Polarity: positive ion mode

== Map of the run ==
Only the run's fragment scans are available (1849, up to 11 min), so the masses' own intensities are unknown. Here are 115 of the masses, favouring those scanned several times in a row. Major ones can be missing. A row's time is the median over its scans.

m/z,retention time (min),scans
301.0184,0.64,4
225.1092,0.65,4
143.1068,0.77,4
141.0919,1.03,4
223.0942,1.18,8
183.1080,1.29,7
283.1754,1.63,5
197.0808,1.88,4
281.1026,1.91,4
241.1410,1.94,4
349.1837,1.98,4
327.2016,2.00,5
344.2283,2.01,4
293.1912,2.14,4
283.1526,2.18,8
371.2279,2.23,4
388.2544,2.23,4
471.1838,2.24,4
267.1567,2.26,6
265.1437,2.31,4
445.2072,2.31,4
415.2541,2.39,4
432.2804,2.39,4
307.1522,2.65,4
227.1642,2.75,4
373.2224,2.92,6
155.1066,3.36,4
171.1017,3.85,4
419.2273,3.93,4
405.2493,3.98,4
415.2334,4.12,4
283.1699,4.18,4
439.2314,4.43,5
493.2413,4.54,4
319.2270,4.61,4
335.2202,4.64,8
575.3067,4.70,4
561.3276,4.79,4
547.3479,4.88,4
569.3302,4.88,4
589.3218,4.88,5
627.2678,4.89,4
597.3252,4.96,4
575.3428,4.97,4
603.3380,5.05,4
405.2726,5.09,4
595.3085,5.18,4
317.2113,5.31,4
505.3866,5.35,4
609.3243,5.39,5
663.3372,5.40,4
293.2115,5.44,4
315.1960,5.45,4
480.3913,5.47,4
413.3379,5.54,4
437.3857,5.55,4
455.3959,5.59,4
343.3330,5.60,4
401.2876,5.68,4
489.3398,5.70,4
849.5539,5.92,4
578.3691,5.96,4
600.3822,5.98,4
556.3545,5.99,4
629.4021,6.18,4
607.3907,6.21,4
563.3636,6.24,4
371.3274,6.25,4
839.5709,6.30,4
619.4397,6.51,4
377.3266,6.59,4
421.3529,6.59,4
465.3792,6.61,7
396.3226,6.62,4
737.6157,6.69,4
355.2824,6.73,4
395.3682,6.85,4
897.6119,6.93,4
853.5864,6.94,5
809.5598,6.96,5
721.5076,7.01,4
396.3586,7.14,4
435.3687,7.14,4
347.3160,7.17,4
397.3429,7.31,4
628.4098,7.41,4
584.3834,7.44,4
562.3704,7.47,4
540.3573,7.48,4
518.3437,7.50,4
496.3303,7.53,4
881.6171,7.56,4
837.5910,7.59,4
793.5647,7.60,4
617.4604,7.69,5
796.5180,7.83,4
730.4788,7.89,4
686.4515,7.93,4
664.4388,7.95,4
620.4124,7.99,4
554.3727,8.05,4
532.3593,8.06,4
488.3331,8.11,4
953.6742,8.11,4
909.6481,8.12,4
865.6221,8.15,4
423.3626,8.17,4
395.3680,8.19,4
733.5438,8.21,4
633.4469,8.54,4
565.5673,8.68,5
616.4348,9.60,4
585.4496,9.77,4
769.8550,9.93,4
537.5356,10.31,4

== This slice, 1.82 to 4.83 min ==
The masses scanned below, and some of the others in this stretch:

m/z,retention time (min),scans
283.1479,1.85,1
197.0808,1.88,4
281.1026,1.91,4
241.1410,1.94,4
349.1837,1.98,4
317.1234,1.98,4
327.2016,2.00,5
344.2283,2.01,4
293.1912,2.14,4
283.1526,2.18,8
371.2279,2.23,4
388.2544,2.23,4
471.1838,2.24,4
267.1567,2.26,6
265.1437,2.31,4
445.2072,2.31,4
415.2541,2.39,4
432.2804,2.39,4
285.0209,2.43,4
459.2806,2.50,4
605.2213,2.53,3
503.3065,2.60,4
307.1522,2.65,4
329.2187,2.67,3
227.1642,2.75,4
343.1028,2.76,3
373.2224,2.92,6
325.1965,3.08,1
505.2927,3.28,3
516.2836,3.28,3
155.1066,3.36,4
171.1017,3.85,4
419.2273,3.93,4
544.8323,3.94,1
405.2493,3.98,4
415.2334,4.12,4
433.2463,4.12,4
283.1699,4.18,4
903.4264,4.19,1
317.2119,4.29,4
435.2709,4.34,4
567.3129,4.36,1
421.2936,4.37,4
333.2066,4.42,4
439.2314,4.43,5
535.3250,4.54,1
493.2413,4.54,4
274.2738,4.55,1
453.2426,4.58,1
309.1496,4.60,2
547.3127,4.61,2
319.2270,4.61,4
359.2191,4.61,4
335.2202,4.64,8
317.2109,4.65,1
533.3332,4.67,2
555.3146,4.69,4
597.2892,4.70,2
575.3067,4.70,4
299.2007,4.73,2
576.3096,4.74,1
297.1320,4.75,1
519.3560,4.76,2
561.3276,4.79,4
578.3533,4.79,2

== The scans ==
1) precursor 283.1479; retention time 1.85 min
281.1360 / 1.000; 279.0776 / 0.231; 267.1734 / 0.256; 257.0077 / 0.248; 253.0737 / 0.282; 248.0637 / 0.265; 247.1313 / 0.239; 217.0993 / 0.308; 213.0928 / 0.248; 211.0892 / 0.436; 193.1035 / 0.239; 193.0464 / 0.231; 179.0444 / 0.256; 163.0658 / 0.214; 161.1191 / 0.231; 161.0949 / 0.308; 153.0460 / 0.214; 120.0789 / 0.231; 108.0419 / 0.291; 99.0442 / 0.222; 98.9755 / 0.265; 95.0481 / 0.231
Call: Fragments with one fitting formula: 99.0442 C5H7O2+.

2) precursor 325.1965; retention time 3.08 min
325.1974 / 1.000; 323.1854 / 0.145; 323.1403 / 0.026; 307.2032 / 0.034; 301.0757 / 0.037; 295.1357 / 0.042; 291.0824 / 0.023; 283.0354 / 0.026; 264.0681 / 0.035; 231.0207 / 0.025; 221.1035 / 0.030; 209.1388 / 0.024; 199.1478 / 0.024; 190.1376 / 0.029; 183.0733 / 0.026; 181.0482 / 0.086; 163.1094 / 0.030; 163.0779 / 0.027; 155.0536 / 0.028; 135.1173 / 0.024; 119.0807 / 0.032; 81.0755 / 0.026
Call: Fragments with one fitting formula: 135.1173 C10H15+, 119.0807 C4H11N2O2+.

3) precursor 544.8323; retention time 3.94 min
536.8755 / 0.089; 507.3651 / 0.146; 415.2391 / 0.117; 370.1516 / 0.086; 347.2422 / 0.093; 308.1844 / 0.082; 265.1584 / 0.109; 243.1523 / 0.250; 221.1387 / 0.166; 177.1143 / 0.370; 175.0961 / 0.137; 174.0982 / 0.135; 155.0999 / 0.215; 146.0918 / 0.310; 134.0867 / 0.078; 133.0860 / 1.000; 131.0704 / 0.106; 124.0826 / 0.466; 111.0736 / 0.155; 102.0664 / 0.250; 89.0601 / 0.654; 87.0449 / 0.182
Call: Fragments with one fitting formula: 146.0918 C5H12N3O2+, 133.0860 C6H13O3+, 131.0704 C6H11O3+, 89.0601 C4H9O2+. Possible markers: 133.0860 (polyethylene glycol unit), 89.0601 (polyethylene glycol unit).

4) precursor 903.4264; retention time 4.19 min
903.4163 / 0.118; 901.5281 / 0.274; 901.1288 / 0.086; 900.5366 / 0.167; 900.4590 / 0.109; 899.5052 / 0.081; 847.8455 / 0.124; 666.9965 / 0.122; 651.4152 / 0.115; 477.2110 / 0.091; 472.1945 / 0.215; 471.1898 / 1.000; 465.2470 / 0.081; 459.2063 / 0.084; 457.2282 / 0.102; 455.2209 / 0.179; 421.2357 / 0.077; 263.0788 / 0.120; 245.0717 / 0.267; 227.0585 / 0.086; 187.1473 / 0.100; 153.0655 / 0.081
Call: Fragments with one fitting formula: 153.0655 C7H9N2O2+.

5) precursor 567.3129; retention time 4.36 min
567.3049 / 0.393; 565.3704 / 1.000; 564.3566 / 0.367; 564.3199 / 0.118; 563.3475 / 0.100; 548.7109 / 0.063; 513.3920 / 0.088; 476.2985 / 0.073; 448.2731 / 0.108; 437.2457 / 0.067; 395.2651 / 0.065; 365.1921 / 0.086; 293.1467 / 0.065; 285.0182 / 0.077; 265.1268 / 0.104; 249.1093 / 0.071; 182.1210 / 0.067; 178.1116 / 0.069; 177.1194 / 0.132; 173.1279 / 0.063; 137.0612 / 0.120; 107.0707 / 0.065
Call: Fragments with one fitting formula: 107.0707 C4H11O3+.

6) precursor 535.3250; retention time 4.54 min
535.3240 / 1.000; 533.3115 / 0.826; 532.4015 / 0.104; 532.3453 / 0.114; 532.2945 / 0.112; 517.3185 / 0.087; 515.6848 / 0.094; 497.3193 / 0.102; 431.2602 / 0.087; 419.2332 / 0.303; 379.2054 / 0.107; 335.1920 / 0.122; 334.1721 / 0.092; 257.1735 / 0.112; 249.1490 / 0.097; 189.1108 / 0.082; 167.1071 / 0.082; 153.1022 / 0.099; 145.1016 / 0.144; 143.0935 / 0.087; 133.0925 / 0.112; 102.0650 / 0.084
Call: Fragments with one fitting formula: 167.1071 C10H15O2+, 153.1022 C8H13N2O+, 145.1016 C11H13+.

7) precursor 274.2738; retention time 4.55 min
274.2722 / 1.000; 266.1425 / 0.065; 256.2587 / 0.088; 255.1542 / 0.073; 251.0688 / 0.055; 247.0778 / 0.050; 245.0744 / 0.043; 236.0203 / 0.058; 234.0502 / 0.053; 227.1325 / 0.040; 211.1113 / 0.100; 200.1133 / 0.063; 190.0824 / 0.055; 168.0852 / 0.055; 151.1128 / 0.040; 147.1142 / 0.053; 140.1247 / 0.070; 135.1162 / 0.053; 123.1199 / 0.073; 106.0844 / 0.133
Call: Tentative composition C16H36NO2+.

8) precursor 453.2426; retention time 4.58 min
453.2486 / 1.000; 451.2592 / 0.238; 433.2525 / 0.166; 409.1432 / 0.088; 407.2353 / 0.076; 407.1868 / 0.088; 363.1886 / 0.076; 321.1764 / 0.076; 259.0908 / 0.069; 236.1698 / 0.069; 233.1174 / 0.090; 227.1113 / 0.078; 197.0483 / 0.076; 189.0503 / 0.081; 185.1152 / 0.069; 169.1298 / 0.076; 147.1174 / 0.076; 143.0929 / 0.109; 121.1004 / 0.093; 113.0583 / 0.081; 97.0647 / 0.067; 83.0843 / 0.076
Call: Losses from the precursor: CH2O2 to 407.2353. Fragments with one fitting formula: 121.1004 C9H13+, 97.0647 C6H9O+.

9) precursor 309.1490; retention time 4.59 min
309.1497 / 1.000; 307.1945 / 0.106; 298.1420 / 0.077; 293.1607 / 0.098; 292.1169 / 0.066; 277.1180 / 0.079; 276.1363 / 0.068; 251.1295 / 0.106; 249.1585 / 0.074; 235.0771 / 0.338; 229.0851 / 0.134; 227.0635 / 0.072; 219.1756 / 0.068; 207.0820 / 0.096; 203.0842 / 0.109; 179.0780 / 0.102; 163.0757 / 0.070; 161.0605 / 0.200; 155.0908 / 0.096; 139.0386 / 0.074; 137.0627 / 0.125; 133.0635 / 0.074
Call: Ion formula C20H21O3+; adduct and structure open. A better scan would help confirm this.

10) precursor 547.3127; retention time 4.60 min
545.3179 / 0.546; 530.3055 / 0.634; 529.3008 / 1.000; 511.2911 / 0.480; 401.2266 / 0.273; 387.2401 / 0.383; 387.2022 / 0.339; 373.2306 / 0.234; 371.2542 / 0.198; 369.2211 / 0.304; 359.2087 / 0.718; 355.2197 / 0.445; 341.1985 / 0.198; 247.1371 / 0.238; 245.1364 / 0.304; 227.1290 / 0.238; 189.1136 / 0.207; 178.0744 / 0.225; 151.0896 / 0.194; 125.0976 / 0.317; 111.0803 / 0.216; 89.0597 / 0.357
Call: Losses from the precursor: H2O to 529.3008, 2 H2O to 511.2911. Fragments with one fitting formula: 111.0803 C7H11O+, 89.0597 C4H9O2+. Possible markers: 89.0597 (polyethylene glycol unit).

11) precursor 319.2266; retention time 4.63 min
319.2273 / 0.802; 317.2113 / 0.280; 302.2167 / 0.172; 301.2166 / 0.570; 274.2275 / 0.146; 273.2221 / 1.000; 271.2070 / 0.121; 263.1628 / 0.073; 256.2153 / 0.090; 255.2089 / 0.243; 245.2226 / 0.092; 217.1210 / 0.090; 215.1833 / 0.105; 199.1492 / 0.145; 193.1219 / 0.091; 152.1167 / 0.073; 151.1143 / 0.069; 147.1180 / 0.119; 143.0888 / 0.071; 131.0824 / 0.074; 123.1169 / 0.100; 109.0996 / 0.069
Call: Losses from the precursor: H2O to 301.2166. Ion formula C20H31O3+; adduct and structure open. A better scan would help confirm this.

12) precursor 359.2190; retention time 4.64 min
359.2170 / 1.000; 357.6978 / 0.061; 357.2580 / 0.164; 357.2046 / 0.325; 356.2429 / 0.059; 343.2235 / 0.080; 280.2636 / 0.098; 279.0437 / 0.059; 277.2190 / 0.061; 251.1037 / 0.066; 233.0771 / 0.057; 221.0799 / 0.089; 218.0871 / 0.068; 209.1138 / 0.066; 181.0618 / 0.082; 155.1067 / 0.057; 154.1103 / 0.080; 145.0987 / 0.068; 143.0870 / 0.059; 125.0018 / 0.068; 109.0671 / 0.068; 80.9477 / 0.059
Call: Assigned ions: 233.0771 C11H14NaO4+, 209.1138 C10H18NaO3+, 155.1067 C9H15O2+. Tentative composition C20H32NaO4+.

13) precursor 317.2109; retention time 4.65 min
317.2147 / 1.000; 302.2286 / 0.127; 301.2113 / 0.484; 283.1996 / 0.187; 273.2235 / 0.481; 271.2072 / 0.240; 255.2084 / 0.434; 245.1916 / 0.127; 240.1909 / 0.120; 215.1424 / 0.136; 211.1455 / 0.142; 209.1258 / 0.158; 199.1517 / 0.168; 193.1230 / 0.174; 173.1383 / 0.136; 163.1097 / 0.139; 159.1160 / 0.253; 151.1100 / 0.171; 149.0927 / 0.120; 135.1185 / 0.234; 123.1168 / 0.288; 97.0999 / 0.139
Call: Fragments with one fitting formula: 159.1160 C12H15+, 123.1168 C9H15+.

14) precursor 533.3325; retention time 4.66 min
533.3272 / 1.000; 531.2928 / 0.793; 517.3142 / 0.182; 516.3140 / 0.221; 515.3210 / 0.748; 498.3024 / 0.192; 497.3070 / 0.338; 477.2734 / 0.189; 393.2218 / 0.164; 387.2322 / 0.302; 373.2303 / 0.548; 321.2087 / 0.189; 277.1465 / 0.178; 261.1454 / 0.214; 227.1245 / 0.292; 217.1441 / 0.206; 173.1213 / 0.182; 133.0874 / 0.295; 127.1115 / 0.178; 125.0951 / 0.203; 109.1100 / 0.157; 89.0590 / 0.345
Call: Losses from the precursor: H2O to 515.3210. Fragments with one fitting formula: 127.1115 C8H15O+, 89.0590 C4H9O2+. Possible markers: 89.0590 (polyethylene glycol unit).

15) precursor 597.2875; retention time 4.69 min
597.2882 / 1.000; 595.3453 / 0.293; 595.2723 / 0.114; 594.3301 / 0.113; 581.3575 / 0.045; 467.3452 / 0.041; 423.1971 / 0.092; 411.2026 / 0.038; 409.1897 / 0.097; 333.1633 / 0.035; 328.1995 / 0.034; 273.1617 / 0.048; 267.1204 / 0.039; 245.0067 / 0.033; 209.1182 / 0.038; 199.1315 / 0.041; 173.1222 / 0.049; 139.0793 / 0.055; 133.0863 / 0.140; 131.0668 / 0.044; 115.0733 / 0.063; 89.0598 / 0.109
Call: Tentative composition C28H46NaO12+. A better scan would help confirm this.

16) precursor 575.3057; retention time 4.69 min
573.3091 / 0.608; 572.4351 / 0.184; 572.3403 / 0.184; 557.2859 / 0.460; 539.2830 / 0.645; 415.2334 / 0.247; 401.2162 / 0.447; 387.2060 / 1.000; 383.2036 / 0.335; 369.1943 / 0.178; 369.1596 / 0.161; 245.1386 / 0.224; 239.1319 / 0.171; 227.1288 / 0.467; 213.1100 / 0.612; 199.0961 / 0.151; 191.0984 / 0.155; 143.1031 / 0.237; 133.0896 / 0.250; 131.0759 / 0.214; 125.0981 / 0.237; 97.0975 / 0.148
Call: Losses from the precursor: 2 H2O to 539.2830. Tentative composition C28H47O12+. A better scan would help confirm this. Much of the strong signal is not assigned to this ion.

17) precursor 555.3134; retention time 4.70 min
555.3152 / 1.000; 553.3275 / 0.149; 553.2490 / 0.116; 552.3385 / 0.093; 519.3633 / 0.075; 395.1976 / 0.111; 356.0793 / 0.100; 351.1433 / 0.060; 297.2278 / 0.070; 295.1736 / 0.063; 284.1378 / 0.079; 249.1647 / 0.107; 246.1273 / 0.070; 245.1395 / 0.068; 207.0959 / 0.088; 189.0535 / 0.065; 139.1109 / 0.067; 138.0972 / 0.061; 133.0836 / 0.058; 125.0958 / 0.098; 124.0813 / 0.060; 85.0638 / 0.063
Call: Tentative composition C27H48NaO10+. Another ion of the same compound would help confirm this.

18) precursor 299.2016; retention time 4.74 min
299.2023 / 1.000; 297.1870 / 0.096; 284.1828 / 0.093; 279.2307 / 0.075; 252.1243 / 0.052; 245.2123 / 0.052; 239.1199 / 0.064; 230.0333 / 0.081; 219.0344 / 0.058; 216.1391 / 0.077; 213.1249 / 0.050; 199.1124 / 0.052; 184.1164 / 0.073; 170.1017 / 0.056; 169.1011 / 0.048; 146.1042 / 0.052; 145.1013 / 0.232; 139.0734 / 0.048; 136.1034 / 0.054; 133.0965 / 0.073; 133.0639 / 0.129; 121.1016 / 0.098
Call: Fragments with one fitting formula: 169.1011 C13H13+, 145.1013 C11H13+, 121.1016 C9H13+. Ranked ion formulas (unconfirmed): C20H27O2+, score 0.12.

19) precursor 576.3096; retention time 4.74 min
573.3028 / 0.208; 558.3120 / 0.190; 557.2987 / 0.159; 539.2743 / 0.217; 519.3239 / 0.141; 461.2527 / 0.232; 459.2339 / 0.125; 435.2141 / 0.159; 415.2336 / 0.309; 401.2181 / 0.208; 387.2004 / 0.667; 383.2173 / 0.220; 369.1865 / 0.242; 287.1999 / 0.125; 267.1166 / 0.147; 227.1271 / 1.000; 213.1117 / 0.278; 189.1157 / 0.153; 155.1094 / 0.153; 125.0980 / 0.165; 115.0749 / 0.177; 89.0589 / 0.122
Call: Ion C28H47O12+, likely [M+H]+ of C28H46O12; structure open. What was isolated is the M+1 isotope of that ion.

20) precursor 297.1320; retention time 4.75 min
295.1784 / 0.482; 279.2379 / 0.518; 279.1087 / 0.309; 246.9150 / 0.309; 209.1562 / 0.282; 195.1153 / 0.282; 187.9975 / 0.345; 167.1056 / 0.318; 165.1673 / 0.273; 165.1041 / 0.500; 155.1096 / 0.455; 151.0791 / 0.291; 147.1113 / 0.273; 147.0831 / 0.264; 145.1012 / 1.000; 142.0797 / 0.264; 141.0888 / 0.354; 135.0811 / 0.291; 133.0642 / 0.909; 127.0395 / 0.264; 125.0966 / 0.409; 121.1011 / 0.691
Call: Tentative composition C15H21O6+. A better scan would help confirm this. Much of the strong signal is not assigned to this ion.

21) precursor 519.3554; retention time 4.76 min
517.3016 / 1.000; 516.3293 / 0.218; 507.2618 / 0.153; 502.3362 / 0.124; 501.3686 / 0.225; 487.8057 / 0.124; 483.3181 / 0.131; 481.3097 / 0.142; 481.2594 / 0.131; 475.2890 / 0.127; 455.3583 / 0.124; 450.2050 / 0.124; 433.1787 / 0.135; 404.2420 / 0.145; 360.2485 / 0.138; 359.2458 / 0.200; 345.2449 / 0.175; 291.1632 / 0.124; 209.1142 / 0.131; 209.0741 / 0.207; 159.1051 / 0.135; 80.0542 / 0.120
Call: Tentative composition C27H51O9+. A better scan would help confirm this.

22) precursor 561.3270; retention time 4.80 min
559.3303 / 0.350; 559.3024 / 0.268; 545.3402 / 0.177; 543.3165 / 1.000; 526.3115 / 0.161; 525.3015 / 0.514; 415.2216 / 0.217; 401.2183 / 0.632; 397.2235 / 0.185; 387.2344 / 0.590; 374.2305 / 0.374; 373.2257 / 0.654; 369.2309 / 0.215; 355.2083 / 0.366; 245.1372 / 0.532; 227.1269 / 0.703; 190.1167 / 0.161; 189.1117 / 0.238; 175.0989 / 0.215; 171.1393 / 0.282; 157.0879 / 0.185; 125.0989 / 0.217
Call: Losses from the precursor: H2O to 543.3165. Ranked ion formulas (unconfirmed): C29H45N4O7+, score 0.25.

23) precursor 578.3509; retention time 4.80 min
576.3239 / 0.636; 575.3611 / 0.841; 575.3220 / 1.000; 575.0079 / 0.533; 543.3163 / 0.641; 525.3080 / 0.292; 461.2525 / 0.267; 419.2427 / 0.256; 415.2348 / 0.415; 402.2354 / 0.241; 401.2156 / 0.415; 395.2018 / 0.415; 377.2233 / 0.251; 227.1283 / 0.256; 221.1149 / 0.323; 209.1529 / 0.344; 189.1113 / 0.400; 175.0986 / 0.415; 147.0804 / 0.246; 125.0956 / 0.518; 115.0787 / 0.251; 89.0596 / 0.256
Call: Tentative composition C28H52NO11+. A better scan would help confirm this.

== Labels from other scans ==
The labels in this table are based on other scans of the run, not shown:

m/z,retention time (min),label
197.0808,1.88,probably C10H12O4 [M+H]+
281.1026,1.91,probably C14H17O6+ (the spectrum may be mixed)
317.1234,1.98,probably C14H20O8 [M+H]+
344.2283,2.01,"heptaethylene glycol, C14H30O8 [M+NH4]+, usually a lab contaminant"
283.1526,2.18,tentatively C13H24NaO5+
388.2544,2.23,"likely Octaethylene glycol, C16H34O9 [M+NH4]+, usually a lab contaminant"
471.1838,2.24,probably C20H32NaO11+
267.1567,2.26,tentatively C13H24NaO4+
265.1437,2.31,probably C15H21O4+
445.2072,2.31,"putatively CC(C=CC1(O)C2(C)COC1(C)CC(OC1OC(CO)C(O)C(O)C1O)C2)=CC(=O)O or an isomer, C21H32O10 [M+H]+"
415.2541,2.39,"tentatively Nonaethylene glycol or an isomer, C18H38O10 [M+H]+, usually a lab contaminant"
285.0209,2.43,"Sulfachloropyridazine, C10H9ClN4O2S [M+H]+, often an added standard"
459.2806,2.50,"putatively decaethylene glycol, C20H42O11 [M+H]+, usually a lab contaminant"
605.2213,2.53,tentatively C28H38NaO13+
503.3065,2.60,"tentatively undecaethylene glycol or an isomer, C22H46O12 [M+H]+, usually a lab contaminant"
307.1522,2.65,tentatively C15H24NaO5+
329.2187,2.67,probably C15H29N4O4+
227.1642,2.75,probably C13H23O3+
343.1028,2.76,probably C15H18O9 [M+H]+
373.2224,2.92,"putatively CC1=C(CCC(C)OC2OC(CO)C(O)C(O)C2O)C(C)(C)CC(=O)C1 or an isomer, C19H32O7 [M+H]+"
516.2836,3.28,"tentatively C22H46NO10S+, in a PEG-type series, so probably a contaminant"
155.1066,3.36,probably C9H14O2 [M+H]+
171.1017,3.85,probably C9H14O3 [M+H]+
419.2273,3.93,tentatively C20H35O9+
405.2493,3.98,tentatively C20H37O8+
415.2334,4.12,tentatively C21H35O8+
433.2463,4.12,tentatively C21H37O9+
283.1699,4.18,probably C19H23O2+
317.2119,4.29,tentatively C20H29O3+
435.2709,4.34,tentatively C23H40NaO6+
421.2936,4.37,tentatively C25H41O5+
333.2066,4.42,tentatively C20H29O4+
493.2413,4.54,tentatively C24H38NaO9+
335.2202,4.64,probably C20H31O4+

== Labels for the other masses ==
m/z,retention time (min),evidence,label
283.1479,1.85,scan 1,not assigned
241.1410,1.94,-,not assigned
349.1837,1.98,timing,"probably [M+Na]+ of the molecule that gives 344.2283 (heptaethylene glycol), usually a lab contaminant"
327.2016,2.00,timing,"probably [M+H]+ of the molecule that gives 344.2283 (heptaethylene glycol), usually a lab contaminant"
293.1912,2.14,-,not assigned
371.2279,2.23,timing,"probably [M+H]+ of the molecule that gives 388.2544 (likely Octaethylene glycol), usually a lab contaminant"
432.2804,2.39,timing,"probably [M+NH4]+ of the molecule that gives 415.2541 (tentatively Nonaethylene glycol or an isomer), usually a lab contaminant"
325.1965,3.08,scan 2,not assigned
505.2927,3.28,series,"likely a PEG-type polymer or detergent, one of a series with steps of C2H4O"
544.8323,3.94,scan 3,not assigned
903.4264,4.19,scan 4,not assigned
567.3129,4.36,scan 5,not assigned
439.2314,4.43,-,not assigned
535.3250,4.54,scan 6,not assigned
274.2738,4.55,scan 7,tentatively C16H36NO2+
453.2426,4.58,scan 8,not assigned
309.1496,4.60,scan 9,probably C20H21O3+
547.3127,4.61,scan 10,not assigned
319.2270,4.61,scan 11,probably C20H31O3+
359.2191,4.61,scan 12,tentatively C20H32NaO4+
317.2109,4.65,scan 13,not assigned
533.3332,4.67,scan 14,not assigned
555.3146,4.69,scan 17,tentatively C27H48NaO10+
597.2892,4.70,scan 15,tentatively C28H46NaO12+
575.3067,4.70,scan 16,tentatively C28H47O12+ (the spectrum may be mixed)
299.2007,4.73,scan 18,not assigned
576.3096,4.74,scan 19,perhaps an isotope peak of C28H47O12+
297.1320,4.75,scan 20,tentatively C15H21O6+ (the spectrum may be mixed)
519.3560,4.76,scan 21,tentatively C27H51O9+
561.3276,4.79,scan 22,not assigned
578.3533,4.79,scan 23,tentatively C28H52NO11+

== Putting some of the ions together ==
- At 2.01 min, 3 masses probably come from one molecule, heptaethylene glycol (C14H30O8), usually a lab contaminant: 344.2283 [M+NH4]+, 327.2016 [M+H]+ and 349.1837 [M+Na]+.
- At 2.23 min, 2 masses probably come from one molecule, likely Octaethylene glycol (C16H34O9), usually a lab contaminant: 388.2544 [M+NH4]+ and 371.2279 [M+H]+.
- At 2.39 min, 2 masses probably come from one molecule, tentatively Nonaethylene glycol or an isomer (C18H38O10), usually a lab contaminant: 415.2541 [M+H]+ and 432.2804 [M+NH4]+.